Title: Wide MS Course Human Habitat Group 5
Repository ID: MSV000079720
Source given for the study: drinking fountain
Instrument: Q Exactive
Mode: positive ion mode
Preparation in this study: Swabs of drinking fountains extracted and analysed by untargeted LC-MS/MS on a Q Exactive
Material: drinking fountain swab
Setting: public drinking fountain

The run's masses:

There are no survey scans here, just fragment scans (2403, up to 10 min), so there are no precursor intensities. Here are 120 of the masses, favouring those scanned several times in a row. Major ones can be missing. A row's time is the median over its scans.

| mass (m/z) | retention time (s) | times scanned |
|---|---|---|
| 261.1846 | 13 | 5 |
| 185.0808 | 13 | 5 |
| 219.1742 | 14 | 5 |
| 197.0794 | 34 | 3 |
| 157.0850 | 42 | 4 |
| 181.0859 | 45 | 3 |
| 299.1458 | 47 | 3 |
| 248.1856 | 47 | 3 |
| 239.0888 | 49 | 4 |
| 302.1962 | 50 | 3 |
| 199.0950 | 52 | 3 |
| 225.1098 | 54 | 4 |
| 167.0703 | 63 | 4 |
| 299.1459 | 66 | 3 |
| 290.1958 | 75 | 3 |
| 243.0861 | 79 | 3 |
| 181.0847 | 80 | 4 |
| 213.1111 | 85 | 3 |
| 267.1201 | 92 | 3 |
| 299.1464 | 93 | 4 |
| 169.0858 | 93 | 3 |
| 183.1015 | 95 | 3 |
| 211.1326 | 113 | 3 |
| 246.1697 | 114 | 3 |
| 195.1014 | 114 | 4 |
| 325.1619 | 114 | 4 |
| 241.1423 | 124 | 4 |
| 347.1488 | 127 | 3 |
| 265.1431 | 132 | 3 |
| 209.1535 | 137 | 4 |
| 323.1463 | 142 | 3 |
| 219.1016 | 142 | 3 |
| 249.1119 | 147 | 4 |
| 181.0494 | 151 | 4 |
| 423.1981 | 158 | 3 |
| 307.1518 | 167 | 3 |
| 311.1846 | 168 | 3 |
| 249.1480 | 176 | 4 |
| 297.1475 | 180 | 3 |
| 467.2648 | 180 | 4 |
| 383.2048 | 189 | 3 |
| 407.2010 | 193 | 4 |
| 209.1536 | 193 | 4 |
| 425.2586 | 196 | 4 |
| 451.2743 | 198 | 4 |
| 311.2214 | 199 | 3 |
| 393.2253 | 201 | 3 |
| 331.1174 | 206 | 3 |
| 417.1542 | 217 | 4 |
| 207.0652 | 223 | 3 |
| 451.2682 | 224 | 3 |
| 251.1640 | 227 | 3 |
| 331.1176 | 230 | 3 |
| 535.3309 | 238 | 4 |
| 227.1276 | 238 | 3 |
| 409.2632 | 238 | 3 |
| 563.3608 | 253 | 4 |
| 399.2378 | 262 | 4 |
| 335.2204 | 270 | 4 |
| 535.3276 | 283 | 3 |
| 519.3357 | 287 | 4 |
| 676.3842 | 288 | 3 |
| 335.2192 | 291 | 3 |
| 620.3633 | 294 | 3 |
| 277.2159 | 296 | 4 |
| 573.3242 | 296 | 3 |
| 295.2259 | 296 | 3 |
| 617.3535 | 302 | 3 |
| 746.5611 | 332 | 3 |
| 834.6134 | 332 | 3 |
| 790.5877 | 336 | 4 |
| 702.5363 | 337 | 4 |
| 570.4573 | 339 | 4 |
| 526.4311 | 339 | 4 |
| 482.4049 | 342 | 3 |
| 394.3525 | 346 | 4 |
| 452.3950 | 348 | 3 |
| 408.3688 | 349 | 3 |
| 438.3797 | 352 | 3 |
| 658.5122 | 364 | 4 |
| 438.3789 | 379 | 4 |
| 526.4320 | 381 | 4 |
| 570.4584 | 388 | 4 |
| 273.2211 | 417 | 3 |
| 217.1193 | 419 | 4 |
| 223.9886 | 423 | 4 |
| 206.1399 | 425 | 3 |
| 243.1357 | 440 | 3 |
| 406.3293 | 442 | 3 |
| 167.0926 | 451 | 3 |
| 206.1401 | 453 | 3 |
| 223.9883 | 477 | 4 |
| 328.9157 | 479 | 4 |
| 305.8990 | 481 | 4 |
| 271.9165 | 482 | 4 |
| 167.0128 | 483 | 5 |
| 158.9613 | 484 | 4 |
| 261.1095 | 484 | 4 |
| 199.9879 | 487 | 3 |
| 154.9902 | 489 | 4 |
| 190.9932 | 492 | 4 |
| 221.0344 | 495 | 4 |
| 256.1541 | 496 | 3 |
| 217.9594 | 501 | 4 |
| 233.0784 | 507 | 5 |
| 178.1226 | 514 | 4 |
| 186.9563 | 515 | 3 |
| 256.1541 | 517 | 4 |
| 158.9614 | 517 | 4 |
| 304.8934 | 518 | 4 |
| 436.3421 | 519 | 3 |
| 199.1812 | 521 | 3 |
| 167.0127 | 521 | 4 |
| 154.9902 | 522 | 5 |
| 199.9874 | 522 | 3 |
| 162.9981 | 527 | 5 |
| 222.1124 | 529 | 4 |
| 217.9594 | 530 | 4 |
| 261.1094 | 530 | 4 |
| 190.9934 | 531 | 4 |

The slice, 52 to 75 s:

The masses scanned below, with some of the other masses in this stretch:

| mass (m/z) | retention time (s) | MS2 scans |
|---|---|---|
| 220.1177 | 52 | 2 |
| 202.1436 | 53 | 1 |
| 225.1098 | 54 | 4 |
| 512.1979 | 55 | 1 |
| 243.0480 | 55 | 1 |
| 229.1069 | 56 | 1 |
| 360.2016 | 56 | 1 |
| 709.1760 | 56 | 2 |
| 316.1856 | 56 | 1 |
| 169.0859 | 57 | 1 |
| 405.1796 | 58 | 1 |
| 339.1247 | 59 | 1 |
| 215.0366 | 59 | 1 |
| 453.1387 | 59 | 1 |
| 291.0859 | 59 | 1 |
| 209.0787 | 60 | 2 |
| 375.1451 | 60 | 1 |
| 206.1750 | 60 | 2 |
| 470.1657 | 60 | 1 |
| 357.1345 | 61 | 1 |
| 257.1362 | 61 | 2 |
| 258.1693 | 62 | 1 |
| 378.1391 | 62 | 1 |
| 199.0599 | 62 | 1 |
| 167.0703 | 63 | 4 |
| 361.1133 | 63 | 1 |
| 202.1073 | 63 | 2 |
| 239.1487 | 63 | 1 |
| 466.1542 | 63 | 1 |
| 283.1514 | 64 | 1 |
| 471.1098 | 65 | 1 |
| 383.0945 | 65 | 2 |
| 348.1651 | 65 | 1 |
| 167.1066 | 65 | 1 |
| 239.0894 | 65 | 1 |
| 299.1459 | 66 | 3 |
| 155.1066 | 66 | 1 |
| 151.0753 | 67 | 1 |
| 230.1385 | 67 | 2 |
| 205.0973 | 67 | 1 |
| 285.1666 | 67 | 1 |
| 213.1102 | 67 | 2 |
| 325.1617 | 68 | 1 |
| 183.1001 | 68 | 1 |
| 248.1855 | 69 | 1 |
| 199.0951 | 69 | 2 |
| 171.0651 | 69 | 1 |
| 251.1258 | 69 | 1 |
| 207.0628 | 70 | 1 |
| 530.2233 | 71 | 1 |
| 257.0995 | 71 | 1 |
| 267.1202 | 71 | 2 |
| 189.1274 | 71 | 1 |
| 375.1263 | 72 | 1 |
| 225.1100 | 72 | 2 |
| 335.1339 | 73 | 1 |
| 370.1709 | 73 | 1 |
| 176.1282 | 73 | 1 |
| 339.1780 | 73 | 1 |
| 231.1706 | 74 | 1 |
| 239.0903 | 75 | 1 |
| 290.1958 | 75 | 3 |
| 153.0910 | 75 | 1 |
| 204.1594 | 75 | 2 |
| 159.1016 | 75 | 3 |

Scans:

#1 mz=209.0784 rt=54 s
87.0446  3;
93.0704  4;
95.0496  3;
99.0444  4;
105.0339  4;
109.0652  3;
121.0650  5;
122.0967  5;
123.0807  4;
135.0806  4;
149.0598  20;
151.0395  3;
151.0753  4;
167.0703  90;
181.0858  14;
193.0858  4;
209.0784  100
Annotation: Ion C9H14NaO4+, likely [M+Na]+ of C9H14O4; structure open. Another ion of the same compound would help confirm this. Estimated probability 0.88.
Peak assignments:
  m/z 93.0704 C7H9+
  m/z 99.0444 C5H7O2+
  m/z 105.0339 C7H5O+
  m/z 121.0650 C8H9O+
  m/z 149.0598 C9H9O2+
  m/z 151.0753 C9H11O2+
  m/z 167.0703 C9H11O3+
  m/z 209.0784 C9H14NaO4+ (precursor)

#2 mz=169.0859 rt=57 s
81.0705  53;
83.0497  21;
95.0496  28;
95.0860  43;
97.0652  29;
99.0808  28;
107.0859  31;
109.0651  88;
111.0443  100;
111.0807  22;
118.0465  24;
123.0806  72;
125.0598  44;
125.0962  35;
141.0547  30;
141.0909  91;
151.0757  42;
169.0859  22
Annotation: The ion is C9H13O3+. Estimated probability 1.00.
Peak assignments:
  m/z 81.0705 C6H9+
  m/z 83.0497 C5H7O+
  m/z 95.0496 C6H7O+
  m/z 95.0860 C7H11+
  m/z 97.0652 C6H9O+
  m/z 99.0808 C6H11O+
  m/z 107.0859 C8H11+
  m/z 109.0651 C7H9O+
  m/z 111.0443 C6H7O2+
  m/z 111.0807 C7H11O+
  m/z 125.0598 C7H9O2+
  m/z 141.0547 C7H9O3+
  m/z 141.0909 C8H13O2+
  m/z 151.0757 C9H11O2+
  m/z 169.0859 C9H13O3+ (precursor)

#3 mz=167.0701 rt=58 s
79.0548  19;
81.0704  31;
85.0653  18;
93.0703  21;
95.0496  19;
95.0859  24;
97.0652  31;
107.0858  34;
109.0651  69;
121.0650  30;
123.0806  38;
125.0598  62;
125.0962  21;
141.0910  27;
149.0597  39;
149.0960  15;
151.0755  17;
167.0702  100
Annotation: The ion is best explained as C9H11O3+.
Peak assignments:
  m/z 79.0548 C6H7+
  m/z 81.0704 C6H9+
  m/z 85.0653 C5H9O+
  m/z 93.0703 C7H9+
  m/z 95.0496 C6H7O+
  m/z 95.0859 C7H11+
  m/z 97.0652 C6H9O+
  m/z 109.0651 C7H9O+
  m/z 121.0650 C8H9O+
  m/z 125.0598 C7H9O2+
  m/z 149.0597 C9H9O2+
  m/z 167.0702 C9H11O3+ (precursor)

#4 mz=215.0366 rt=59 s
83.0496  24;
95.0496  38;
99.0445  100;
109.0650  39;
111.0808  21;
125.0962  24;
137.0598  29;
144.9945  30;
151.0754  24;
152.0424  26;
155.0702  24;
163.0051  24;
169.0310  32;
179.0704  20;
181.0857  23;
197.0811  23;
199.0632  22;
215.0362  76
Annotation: Precursor loses CH2O2 to 169.0310. Formula candidates: C9H11O4S+ 0.81. The first would be C9H10O4S as [M+H]+. If C9H11O4S+: assigned product ions: 169.0310 C8H9O2S+, 163.0051 C5H7O4S+, 155.0702 C8H11O3+, 151.0754 C9H11O2+, 144.9945 C5H5O3S+, 137.0598 C8H9O2+, 111.0808 C7H11O+, 109.0650 C7H9O+, 99.0445 C5H7O2+, 95.0496 C6H7O+, 83.0496 C5H7O+. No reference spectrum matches.

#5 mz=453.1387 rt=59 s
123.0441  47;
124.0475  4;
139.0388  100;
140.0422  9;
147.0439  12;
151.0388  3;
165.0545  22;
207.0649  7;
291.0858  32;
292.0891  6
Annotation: Tentatively Catechin 7-O-glucopyranoside, OCC1OC(Oc2cc(O)c3c(c2)OC(c2ccc(O)c(O)c2)C(O)C3)C(O)C(O)C1O or a related isomer (C21H24O11, [M+H]+). Estimated probability 0.50. Class: Flavonoids.
Peak assignments:
  m/z 123.0441 C7H7O2+
  m/z 139.0388 C7H7O3+
  m/z 147.0439 C9H7O2+
  m/z 165.0545 C9H9O3+
  m/z 207.0649 C11H11O4+
  m/z 291.0858 C15H15O6+

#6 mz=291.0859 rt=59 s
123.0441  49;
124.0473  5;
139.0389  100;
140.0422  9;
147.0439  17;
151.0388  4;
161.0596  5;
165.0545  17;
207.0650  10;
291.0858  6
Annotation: epicatechin, C15H14O6, [M+H]+, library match (level 2). SMILES Oc1cc(O)c2c(c1)OC(c1ccc(O)c(O)c1)C(O)C2 Alternative with the same formula: 3`,4,4`,5,7-Pentahydroxyflavan (Oc1cc(O)c2c(c1)OC(c1ccc(O)c(O)c1)CC2O). Belongs to Phenylpropanoids and polyketides / Flavonoids.
Peak assignments:
  m/z 123.0441 C7H7O2+
  m/z 139.0389 C7H7O3+
  m/z 147.0439 C9H7O2+
  m/z 151.0388 C8H7O3+
  m/z 161.0596 C10H9O2+
  m/z 165.0545 C9H9O3+
  m/z 207.0650 C11H11O4+
  m/z 291.0858 C15H15O6+ (precursor)

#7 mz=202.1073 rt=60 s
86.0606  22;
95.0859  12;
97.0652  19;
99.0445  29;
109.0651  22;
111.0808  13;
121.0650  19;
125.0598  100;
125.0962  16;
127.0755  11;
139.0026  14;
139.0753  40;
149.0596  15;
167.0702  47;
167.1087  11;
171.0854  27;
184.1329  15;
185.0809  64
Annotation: The ion is C9H16NO4+. Estimated probability 1.00.
Peak assignments:
  m/z 95.0859 C7H11+
  m/z 97.0652 C6H9O+
  m/z 99.0445 C5H7O2+
  m/z 109.0651 C7H9O+
  m/z 111.0808 C7H11O+
  m/z 121.0650 C8H9O+
  m/z 125.0598 C7H9O2+
  m/z 127.0755 C7H11O2+
  m/z 139.0753 C8H11O2+
  m/z 149.0596 C9H9O2+
  m/z 167.0702 C9H11O3+
  m/z 185.0809 C9H13O4+

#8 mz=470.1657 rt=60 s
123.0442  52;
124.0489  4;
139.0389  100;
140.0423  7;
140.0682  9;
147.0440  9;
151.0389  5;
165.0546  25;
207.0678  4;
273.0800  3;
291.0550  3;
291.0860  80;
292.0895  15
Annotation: Comes out with scan 5, and together they fit one molecule, C21H24O11, as [M+H]+ there and [M+NH4]+ here. Tentatively Catechin 7-O-glucopyranoside, OCC1OC(Oc2cc(O)c3c(c2)OC(c2ccc(O)c(O)c2)C(O)C3)C(O)C(O)C1O or a related isomer (C21H24O11, [M+NH4]+). Estimated probability 0.53. Class: Flavonoids.
Peak assignments:
  m/z 123.0442 C7H7O2+
  m/z 139.0389 C7H7O3+
  m/z 147.0440 C9H7O2+
  m/z 151.0389 C8H7O3+
  m/z 165.0546 C9H9O3+
  m/z 291.0860 C15H15O6+
Chance of each structure for C21H24O11 [M+NH4]+:
  Catechin 7-O-glucopyranoside, OCC1OC(Oc2cc(O)c3c(c2)OC(c2ccc(O)c(O)c2)C(O)C3)C(O)C(O)C1O, p=0.22
  Catechin 3-O-glucose, OCC1OC(OC2Cc3c(O)cc(O)cc3OC2c2ccc(O)c(O)c2)C(O)C(O)C1O, p=0.11
  Catechin-5-O-glucoside, OCC1OC(Oc2cc(O)cc3c2CC(O)C(c2ccc(O)c(O)c2)O3)C(O)C(O)C1O, p=0.10
  Catechin 3'-glucoside, OCC1OC(Oc2cc(C3Oc4cc(O)cc(O)c4CC3O)ccc2O)C(O)C(O)C1O, p=0.04
  Catechin 4'-O-glucopyranoside, OCC1OC(Oc2ccc(C3Oc4cc(O)cc(O)c4CC3O)cc2O)C(O)C(O)C1O, p=0.04
  something else, p=0.49

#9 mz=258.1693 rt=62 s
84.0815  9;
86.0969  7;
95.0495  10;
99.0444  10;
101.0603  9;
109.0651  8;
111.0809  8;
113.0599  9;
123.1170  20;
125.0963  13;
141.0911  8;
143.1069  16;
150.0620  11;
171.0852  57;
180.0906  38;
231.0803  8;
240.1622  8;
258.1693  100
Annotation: Tentative composition C13H24NO4+. This scan alone may not settle the call. Estimated probability 0.70.
Peak assignments:
  m/z 84.0815 C5H10N+
  m/z 86.0969 C5H12N+
  m/z 95.0495 C6H7O+
  m/z 99.0444 C5H7O2+
  m/z 101.0603 C5H9O2+
  m/z 109.0651 C7H9O+
  m/z 111.0809 C7H11O+
  m/z 113.0599 C6H9O2+
  m/z 123.1170 C9H15+
  m/z 141.0911 C8H13O2+
  m/z 143.1069 C8H15O2+
  m/z 258.1693 C13H24NO4+ (precursor)

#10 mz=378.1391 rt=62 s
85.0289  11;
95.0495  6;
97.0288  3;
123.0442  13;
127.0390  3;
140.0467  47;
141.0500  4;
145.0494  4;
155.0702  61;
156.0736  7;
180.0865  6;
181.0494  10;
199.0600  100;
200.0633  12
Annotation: [M+NH4]+ of C15H20O10: Glucosyringic acid, COc1cc(C(=O)O)cc(OC)c1OC1OC(CO)C(O)C(O)C1O, or an isomer much like it. Estimated probability 0.94. Class: Tannins.
Peak assignments:
  m/z 85.0289 C4H5O2+
  m/z 95.0495 C6H7O+
  m/z 123.0442 C7H7O2+
  m/z 140.0467 C7H8O3+•
  m/z 145.0494 C6H9O4+
  m/z 155.0702 C8H11O3+
  m/z 180.0865 C6H14NO5+
  m/z 181.0494 C9H9O4+
  m/z 199.0600 C9H11O5+
Chance of each structure for C15H20O10 [M+NH4]+:
  Glucosyringic acid, COc1cc(C(=O)O)cc(OC)c1OC1OC(CO)C(O)C(O)C1O, p=0.40
  Benzoic acid + 1O, 2MeO, O-Hex, COc1cc(C(=O)OC2OC(CO)C(O)C(O)C2O)cc(OC)c1O, p=0.12
  something else, p=0.48

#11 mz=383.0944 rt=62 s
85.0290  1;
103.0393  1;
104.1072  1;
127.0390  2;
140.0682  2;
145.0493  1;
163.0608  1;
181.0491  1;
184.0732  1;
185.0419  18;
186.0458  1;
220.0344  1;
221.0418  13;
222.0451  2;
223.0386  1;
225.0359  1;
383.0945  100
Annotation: Appears at about the same time as scan 10, and the two masses fit one molecule, C15H20O10, as [M+NH4]+ there and [M+Na]+ here. Without that clue: Likely Benzoic acid + 1O, 2MeO, O-Hex, COc1cc(C(=O)OC2OC(CO)C(O)C(O)C2O)cc(OC)c1O or a close isomer (C15H20O10, [M+Na]+). Estimated probability 0.82. Class: Tannins.
Peak assignments:
  m/z 85.0290 C4H5O2+
  m/z 103.0393 C4H7O3+
  m/z 127.0390 C6H7O3+
  m/z 145.0493 C6H9O4+
  m/z 181.0491 C9H9O4+
  m/z 185.0419 C6H10NaO5+
  m/z 221.0418 C9H10NaO5+
  m/z 383.0945 C15H20NaO10+ (precursor)
Chance of each structure for C15H20O10 [M+Na]+:
  Benzoic acid + 1O, 2MeO, O-Hex, COc1cc(C(=O)OC2OC(CO)C(O)C(O)C2O)cc(OC)c1O, p=0.13
  Glucosyringic acid, COc1cc(C(=O)O)cc(OC)c1OC1OC(CO)C(O)C(O)C1O, p=0.04
  something else, p=0.83

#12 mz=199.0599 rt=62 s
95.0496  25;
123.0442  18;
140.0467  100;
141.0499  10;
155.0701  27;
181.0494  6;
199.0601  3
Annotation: [M+H]+ of Syringic acid (C9H10O5); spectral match. COc1cc(C(=O)O)cc(OC)c1O. Compound class: Benzenoids / Benzene and substituted derivatives.
Peak assignments:
  m/z 95.0496 C6H7O+
  m/z 123.0442 C7H7O2+
  m/z 140.0467 C7H8O3+•
  m/z 155.0701 C8H11O3+
  m/z 181.0494 C9H9O4+
  m/z 199.0601 C9H11O5+ (precursor)

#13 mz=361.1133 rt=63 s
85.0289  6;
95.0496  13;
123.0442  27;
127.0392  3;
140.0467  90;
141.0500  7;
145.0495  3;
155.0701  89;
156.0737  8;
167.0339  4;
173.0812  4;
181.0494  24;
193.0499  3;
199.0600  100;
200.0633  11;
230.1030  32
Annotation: Comes out with scan 10, and together they fit one molecule, C15H20O10, as [M+NH4]+ there and [M+H]+ here. That would make the ion C15H21O10+.
Peak assignments:
  m/z 95.0496 C6H7O+
  m/z 123.0442 C7H7O2+
  m/z 140.0467 C7H8O3+•
  m/z 155.0701 C8H11O3+
  m/z 181.0494 C9H9O4+
  m/z 199.0600 C9H11O5+

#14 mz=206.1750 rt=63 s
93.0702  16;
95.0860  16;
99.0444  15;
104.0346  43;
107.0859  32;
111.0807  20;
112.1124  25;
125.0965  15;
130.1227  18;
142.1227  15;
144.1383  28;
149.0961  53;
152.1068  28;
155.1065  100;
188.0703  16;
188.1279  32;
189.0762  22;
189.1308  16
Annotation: Tentative composition C10H24NO3+. Some main peaks are unassigned, so the spectrum may be mixed.

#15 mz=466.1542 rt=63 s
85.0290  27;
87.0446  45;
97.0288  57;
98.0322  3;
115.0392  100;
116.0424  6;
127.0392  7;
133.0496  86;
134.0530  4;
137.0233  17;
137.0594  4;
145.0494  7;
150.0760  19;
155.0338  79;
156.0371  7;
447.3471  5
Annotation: Ion C18H28NO13+, likely [M+NH4]+ of C18H24O13; structure open. Estimated probability 0.99.
Peak assignments:
  m/z 85.0290 C4H5O2+
  m/z 87.0446 C4H7O2+
  m/z 97.0288 C5H5O2+
  m/z 115.0392 C5H7O3+
  m/z 127.0392 C6H7O3+
  m/z 133.0496 C5H9O4+
  m/z 137.0233 C7H5O3+
  m/z 137.0594 C8H9O2+
  m/z 145.0494 C6H9O4+
  m/z 150.0760 C5H12NO4+
  m/z 155.0338 C7H7O4+
Chance of each structure for C18H24O13 [M+NH4]+:
  O=C(OC1OC(COC2OCC(O)(CO)C2O)C(O)C(O)C1O)c1ccc(O)c(O)c1, p=0.13
  O=C(O)c1ccc(O)c(OC2OC(COC3OCC(O)(CO)C3O)C(O)C(O)C2O)c1 (in silico), p=0.04
  O=C(O)c1ccc(OC2OC(COC3OCC(O)(CO)C3O)C(O)C(O)C2O)c(O)c1 (in silico), p=0.04
  something else, p=0.79

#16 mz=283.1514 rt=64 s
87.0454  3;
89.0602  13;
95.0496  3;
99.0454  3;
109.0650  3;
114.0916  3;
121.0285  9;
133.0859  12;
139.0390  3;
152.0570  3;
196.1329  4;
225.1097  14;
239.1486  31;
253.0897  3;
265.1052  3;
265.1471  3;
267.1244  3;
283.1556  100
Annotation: Low-mass fragments fit 114.0916 C6H12NO+, 89.0602 C4H9O2+. Often a marker: 89.0602 (polyethylene glycol unit); isomers are possible. No formula scored well. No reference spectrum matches.

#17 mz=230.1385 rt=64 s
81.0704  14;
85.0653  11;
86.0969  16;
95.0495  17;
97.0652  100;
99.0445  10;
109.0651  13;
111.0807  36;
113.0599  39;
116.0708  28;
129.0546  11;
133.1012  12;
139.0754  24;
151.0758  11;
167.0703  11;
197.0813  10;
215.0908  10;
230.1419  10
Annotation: Tentative composition C11H20NO4+. Estimated probability 0.79.
Peak assignments:
  m/z 81.0704 C6H9+
  m/z 85.0653 C5H9O+
  m/z 95.0495 C6H7O+
  m/z 97.0652 C6H9O+
  m/z 99.0445 C5H7O2+
  m/z 109.0651 C7H9O+
  m/z 111.0807 C7H11O+
  m/z 113.0599 C6H9O2+
  m/z 129.0546 C6H9O3+
  m/z 139.0754 C8H11O2+
  m/z 151.0758 C9H11O2+
  m/z 167.0703 C9H11O3+

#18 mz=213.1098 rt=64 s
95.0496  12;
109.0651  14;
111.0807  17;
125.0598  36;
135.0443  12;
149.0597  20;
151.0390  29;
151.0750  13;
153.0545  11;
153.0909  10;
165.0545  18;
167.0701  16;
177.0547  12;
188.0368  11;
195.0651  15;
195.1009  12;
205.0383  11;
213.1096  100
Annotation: Tentative composition C9H18NaO4+. The call may need more than this one scan.

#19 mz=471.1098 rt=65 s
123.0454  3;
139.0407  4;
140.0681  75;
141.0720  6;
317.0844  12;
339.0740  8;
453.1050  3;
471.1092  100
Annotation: Elutes with scan 15, and together they fit one molecule, C18H24O13, as [M+NH4]+ there and [M+Na]+ here. That would make the ion C18H24NaO13+.

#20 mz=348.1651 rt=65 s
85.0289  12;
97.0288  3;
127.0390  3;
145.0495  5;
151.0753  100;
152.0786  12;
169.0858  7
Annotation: C15H22O8, [M+NH4]+: Homovanillyl alcohol 4-O-glucoside or an isomer (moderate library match). COc1cc(CCO)ccc1OC1OC(CO)C(O)C(O)C1O. Compound class: Organooxygen compounds.
Peak assignments:
  m/z 85.0289 C4H5O2+
  m/z 145.0495 C6H9O4+
  m/z 151.0753 C9H11O2+
  m/z 169.0858 C9H13O3+

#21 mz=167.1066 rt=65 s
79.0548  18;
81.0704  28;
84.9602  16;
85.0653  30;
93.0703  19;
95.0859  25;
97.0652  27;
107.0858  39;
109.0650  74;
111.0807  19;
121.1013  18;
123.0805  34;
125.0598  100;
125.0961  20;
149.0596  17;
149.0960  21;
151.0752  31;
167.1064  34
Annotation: The ion is C10H15O2+. Estimated probability 1.00.
Peak assignments:
  m/z 79.0548 C6H7+
  m/z 81.0704 C6H9+
  m/z 85.0653 C5H9O+
  m/z 93.0703 C7H9+
  m/z 95.0859 C7H11+
  m/z 97.0652 C6H9O+
  m/z 107.0858 C8H11+
  m/z 109.0650 C7H9O+
  m/z 111.0807 C7H11O+
  m/z 125.0598 C7H9O2+
  m/z 151.0752 C9H11O2+
  m/z 167.1064 C10H15O2+ (precursor)

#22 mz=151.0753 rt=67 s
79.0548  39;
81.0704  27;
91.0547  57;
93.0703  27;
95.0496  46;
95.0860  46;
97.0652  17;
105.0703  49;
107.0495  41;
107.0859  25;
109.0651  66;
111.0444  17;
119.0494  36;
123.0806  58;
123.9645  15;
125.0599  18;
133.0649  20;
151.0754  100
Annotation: The ion is C9H11O2+. Estimated probability 1.00.
Peak assignments:
  m/z 79.0548 C6H7+
  m/z 81.0704 C6H9+
  m/z 91.0547 C7H7+
  m/z 93.0703 C7H9+
  m/z 95.0496 C6H7O+
  m/z 95.0860 C7H11+
  m/z 97.0652 C6H9O+
  m/z 105.0703 C8H9+
  m/z 107.0495 C7H7O+
  m/z 107.0859 C8H11+
  m/z 109.0651 C7H9O+
  m/z 111.0444 C6H7O2+
  m/z 119.0494 C8H7O+
  m/z 125.0599 C7H9O2+
  m/z 133.0649 C9H9O+
  m/z 151.0754 C9H11O2+ (precursor)

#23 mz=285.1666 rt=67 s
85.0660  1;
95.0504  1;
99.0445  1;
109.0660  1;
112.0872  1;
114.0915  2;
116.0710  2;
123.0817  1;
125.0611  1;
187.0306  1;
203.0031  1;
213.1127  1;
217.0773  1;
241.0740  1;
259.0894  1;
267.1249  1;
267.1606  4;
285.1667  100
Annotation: Low-mass fragments fit 112.0872 C5H10N3+. No formula scored well. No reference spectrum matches.

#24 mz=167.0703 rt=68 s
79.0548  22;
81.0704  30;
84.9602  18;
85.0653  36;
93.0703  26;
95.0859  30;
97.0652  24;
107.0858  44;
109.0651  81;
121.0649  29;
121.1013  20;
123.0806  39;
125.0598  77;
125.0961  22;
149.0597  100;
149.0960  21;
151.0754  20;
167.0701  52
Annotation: The ion is C9H11O3+. Estimated probability 1.00.
Peak assignments:
  m/z 79.0548 C6H7+
  m/z 81.0704 C6H9+
  m/z 85.0653 C5H9O+
  m/z 93.0703 C7H9+
  m/z 95.0859 C7H11+
  m/z 97.0652 C6H9O+
  m/z 109.0651 C7H9O+
  m/z 121.0649 C8H9O+
  m/z 125.0598 C7H9O2+
  m/z 149.0597 C9H9O2+
  m/z 167.0701 C9H11O3+ (precursor)

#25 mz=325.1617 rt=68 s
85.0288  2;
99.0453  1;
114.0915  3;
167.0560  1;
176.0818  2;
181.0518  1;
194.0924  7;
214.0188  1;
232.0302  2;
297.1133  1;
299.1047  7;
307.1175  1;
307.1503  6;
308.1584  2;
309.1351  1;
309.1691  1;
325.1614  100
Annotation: Precursor loses H2O to 307.1503. Low-mass fragments fit 114.0915 C6H12NO+, 85.0288 C4H5O2+. No formula scored well. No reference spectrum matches.

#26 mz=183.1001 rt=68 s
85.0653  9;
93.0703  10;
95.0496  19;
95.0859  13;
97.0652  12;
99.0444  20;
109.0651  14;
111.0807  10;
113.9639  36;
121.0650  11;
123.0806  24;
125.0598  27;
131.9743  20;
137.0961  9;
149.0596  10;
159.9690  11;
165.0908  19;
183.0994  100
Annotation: Low-mass fragments fit 137.0961 C9H13O+, 125.0598 C7H9O2+, 121.0650 C8H9O+, 111.0807 C7H11O+, 109.0651 C7H9O+, 99.0444 C5H7O2+, 97.0652 C6H9O+, 95.0859 C7H11+, 95.0496 C6H7O+, 93.0703 C7H9+, 85.0653 C5H9O+. No formula scored well. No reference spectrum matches.

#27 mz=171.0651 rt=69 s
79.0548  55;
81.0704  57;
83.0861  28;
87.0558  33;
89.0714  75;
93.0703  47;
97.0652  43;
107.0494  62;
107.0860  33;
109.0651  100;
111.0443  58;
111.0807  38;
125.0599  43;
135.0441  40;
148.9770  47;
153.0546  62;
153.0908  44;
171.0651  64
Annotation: The ion is C8H11O4+. Estimated probability 1.00.
Peak assignments:
  m/z 79.0548 C6H7+
  m/z 81.0704 C6H9+
  m/z 83.0861 C6H11+
  m/z 93.0703 C7H9+
  m/z 97.0652 C6H9O+
  m/z 107.0494 C7H7O+
  m/z 109.0651 C7H9O+
  m/z 111.0443 C6H7O2+
  m/z 125.0599 C7H9O2+
  m/z 135.0441 C8H7O2+
  m/z 153.0546 C8H9O3+
  m/z 171.0651 C8H11O4+ (precursor)

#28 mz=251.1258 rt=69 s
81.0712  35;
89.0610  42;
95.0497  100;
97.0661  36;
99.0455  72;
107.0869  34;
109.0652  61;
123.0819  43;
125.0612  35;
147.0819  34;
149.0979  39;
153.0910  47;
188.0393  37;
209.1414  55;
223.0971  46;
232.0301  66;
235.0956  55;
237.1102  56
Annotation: Tentative composition C12H20NaO4+. Another ion of the same compound would help confirm this.

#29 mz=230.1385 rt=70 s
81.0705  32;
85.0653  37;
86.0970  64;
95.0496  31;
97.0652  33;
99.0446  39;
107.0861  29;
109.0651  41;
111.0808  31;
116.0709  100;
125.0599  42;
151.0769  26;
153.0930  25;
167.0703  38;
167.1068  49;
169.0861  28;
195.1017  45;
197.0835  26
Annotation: The ion is C11H20NO4+. Estimated probability 1.00.
Peak assignments:
  m/z 81.0705 C6H9+
  m/z 85.0653 C5H9O+
  m/z 95.0496 C6H7O+
  m/z 97.0652 C6H9O+
  m/z 99.0446 C5H7O2+
  m/z 107.0861 C8H11+
  m/z 109.0651 C7H9O+
  m/z 111.0808 C7H11O+
  m/z 125.0599 C7H9O2+
  m/z 167.0703 C9H11O3+
  m/z 167.1068 C10H15O2+
  m/z 169.0861 C9H13O3+
  m/z 195.1017 C11H15O3+

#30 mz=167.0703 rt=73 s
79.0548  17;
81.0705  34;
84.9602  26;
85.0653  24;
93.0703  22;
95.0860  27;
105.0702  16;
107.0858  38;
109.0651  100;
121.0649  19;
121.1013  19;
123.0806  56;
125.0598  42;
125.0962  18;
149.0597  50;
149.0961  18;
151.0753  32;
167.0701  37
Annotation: The ion is C9H11O3+. Estimated probability 1.00.
Peak assignments:
  m/z 79.0548 C6H7+
  m/z 81.0705 C6H9+
  m/z 85.0653 C5H9O+
  m/z 93.0703 C7H9+
  m/z 95.0860 C7H11+
  m/z 105.0702 C8H9+
  m/z 109.0651 C7H9O+
  m/z 121.0649 C8H9O+
  m/z 125.0598 C7H9O2+
  m/z 149.0597 C9H9O2+
  m/z 167.0701 C9H11O3+ (precursor)

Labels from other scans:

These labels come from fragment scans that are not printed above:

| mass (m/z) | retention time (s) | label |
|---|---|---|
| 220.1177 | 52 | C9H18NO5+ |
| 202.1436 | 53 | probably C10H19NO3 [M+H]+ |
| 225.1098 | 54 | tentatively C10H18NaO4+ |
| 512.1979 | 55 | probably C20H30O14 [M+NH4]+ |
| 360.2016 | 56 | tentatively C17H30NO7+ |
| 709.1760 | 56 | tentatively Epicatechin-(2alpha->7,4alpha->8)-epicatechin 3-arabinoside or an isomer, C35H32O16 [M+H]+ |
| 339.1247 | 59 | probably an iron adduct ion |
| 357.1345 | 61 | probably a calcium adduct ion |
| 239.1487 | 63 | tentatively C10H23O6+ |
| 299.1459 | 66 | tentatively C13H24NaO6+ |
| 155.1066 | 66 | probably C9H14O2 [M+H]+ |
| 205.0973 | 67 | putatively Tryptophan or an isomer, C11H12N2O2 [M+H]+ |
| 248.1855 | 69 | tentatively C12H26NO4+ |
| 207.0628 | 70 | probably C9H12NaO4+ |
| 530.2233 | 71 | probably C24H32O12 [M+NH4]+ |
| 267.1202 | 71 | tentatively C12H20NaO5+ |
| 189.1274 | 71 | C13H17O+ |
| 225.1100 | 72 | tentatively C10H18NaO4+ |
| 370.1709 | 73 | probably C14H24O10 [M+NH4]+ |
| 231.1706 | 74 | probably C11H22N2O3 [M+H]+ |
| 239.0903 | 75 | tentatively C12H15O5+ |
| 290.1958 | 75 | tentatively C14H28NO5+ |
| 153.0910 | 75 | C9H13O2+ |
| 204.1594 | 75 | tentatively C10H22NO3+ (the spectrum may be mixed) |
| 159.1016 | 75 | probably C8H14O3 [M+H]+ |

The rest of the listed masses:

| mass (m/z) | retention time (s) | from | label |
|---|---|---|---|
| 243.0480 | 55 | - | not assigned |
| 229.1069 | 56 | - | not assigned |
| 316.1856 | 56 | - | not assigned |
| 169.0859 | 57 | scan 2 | C9H13O3+ |
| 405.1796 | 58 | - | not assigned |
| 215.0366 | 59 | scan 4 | not assigned |
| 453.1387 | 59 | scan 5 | tentatively Catechin 7-O-glucopyranoside or an isomer, C21H24O11 [M+H]+ |
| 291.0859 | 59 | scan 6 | putatively epicatechin or an isomer, C15H14O6 [M+H]+ |
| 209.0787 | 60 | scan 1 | probably C9H14O4 [M+Na]+ |
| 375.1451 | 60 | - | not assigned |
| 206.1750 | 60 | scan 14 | tentatively C10H24NO3+ (the spectrum may be mixed) |
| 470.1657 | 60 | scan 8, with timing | probably [M+NH4]+ of the molecule that gives 453.1387 (tentatively Catechin 7-O-glucopyranoside or an isomer) |
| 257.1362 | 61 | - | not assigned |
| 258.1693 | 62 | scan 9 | tentatively C13H24NO4+ |
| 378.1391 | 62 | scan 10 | Glucosyringic acid or an isomer, C15H20O10 [M+NH4]+ |
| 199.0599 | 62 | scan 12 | putatively Syringic acid, C9H10O5 [M+H]+ |
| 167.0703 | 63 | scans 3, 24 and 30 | C9H11O3+ |
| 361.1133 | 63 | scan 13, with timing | probably [M+H]+ of the molecule that gives 378.1391 (Glucosyringic acid or an isomer) |
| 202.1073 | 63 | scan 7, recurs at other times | C9H16NO4+ (perhaps background, or a peak's tail) |
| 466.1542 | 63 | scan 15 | probably C18H24O13 [M+NH4]+ |
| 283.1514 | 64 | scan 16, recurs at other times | not assigned (perhaps background, or a peak's tail) |
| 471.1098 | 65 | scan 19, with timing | probably [M+Na]+ of the molecule that gives 466.1542 (C18H24O13) |
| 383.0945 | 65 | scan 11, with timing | likely Benzoic acid + 1O, 2MeO, O-Hex or an isomer, C15H20O10 [M+Na]+, though it may just be [M+Na]+ of the molecule that gives 378.1391 (Glucosyringic acid or an isomer) |
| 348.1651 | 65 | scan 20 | tentatively Homovanillyl alcohol 4-O-glucoside or an isomer, C15H22O8 [M+NH4]+ |
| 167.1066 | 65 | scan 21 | C10H15O2+ |
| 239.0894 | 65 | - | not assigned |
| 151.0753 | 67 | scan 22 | C9H11O2+ |
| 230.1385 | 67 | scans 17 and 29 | tentatively C11H20NO4+ |
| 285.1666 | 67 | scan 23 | not assigned |
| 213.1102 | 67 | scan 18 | tentatively C9H18NaO4+ |
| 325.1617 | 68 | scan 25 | not assigned |
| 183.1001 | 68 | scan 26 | not assigned |
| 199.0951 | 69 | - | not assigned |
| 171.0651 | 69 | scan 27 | C8H11O4+ |
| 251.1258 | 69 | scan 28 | tentatively C12H20NaO4+ |
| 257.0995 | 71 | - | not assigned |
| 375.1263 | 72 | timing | probably [M+Na]+ of the molecule that gives 370.1709 (C14H24O10) |
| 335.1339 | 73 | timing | probably [M+H-H2O]+ of the molecule that gives 370.1709 (C14H24O10) |
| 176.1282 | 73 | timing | probably [M+NH4]+ of the molecule that gives 159.1016 (C8H14O3) |
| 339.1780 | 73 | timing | probably [2M+Na]+ of the molecule that gives 159.1016 (C8H14O3) |

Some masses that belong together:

- At 59 s, 2 masses probably come from one molecule, tentatively Catechin 7-O-glucopyranoside or an isomer (C21H24O11): 453.1387 [M+H]+ and 470.1657 [M+NH4]+.
- At 62 s, 2 masses probably come from one molecule, Glucosyringic acid or an isomer (C15H20O10): 378.1391 [M+NH4]+ and 361.1133 [M+H]+.
- At 63 s, 2 masses probably come from one molecule, C18H24O13: 466.1542 [M+NH4]+ and 471.1098 [M+Na]+.
- At 73 s, 3 masses probably come from one molecule, C14H24O10: 370.1709 [M+NH4]+, 375.1263 [M+Na]+ and 335.1339 [M+H-H2O]+.
- At 75 s, 3 masses probably come from one molecule, C8H14O3: 159.1016 [M+H]+, 176.1282 [M+NH4]+ and 339.1780 [2M+Na]+.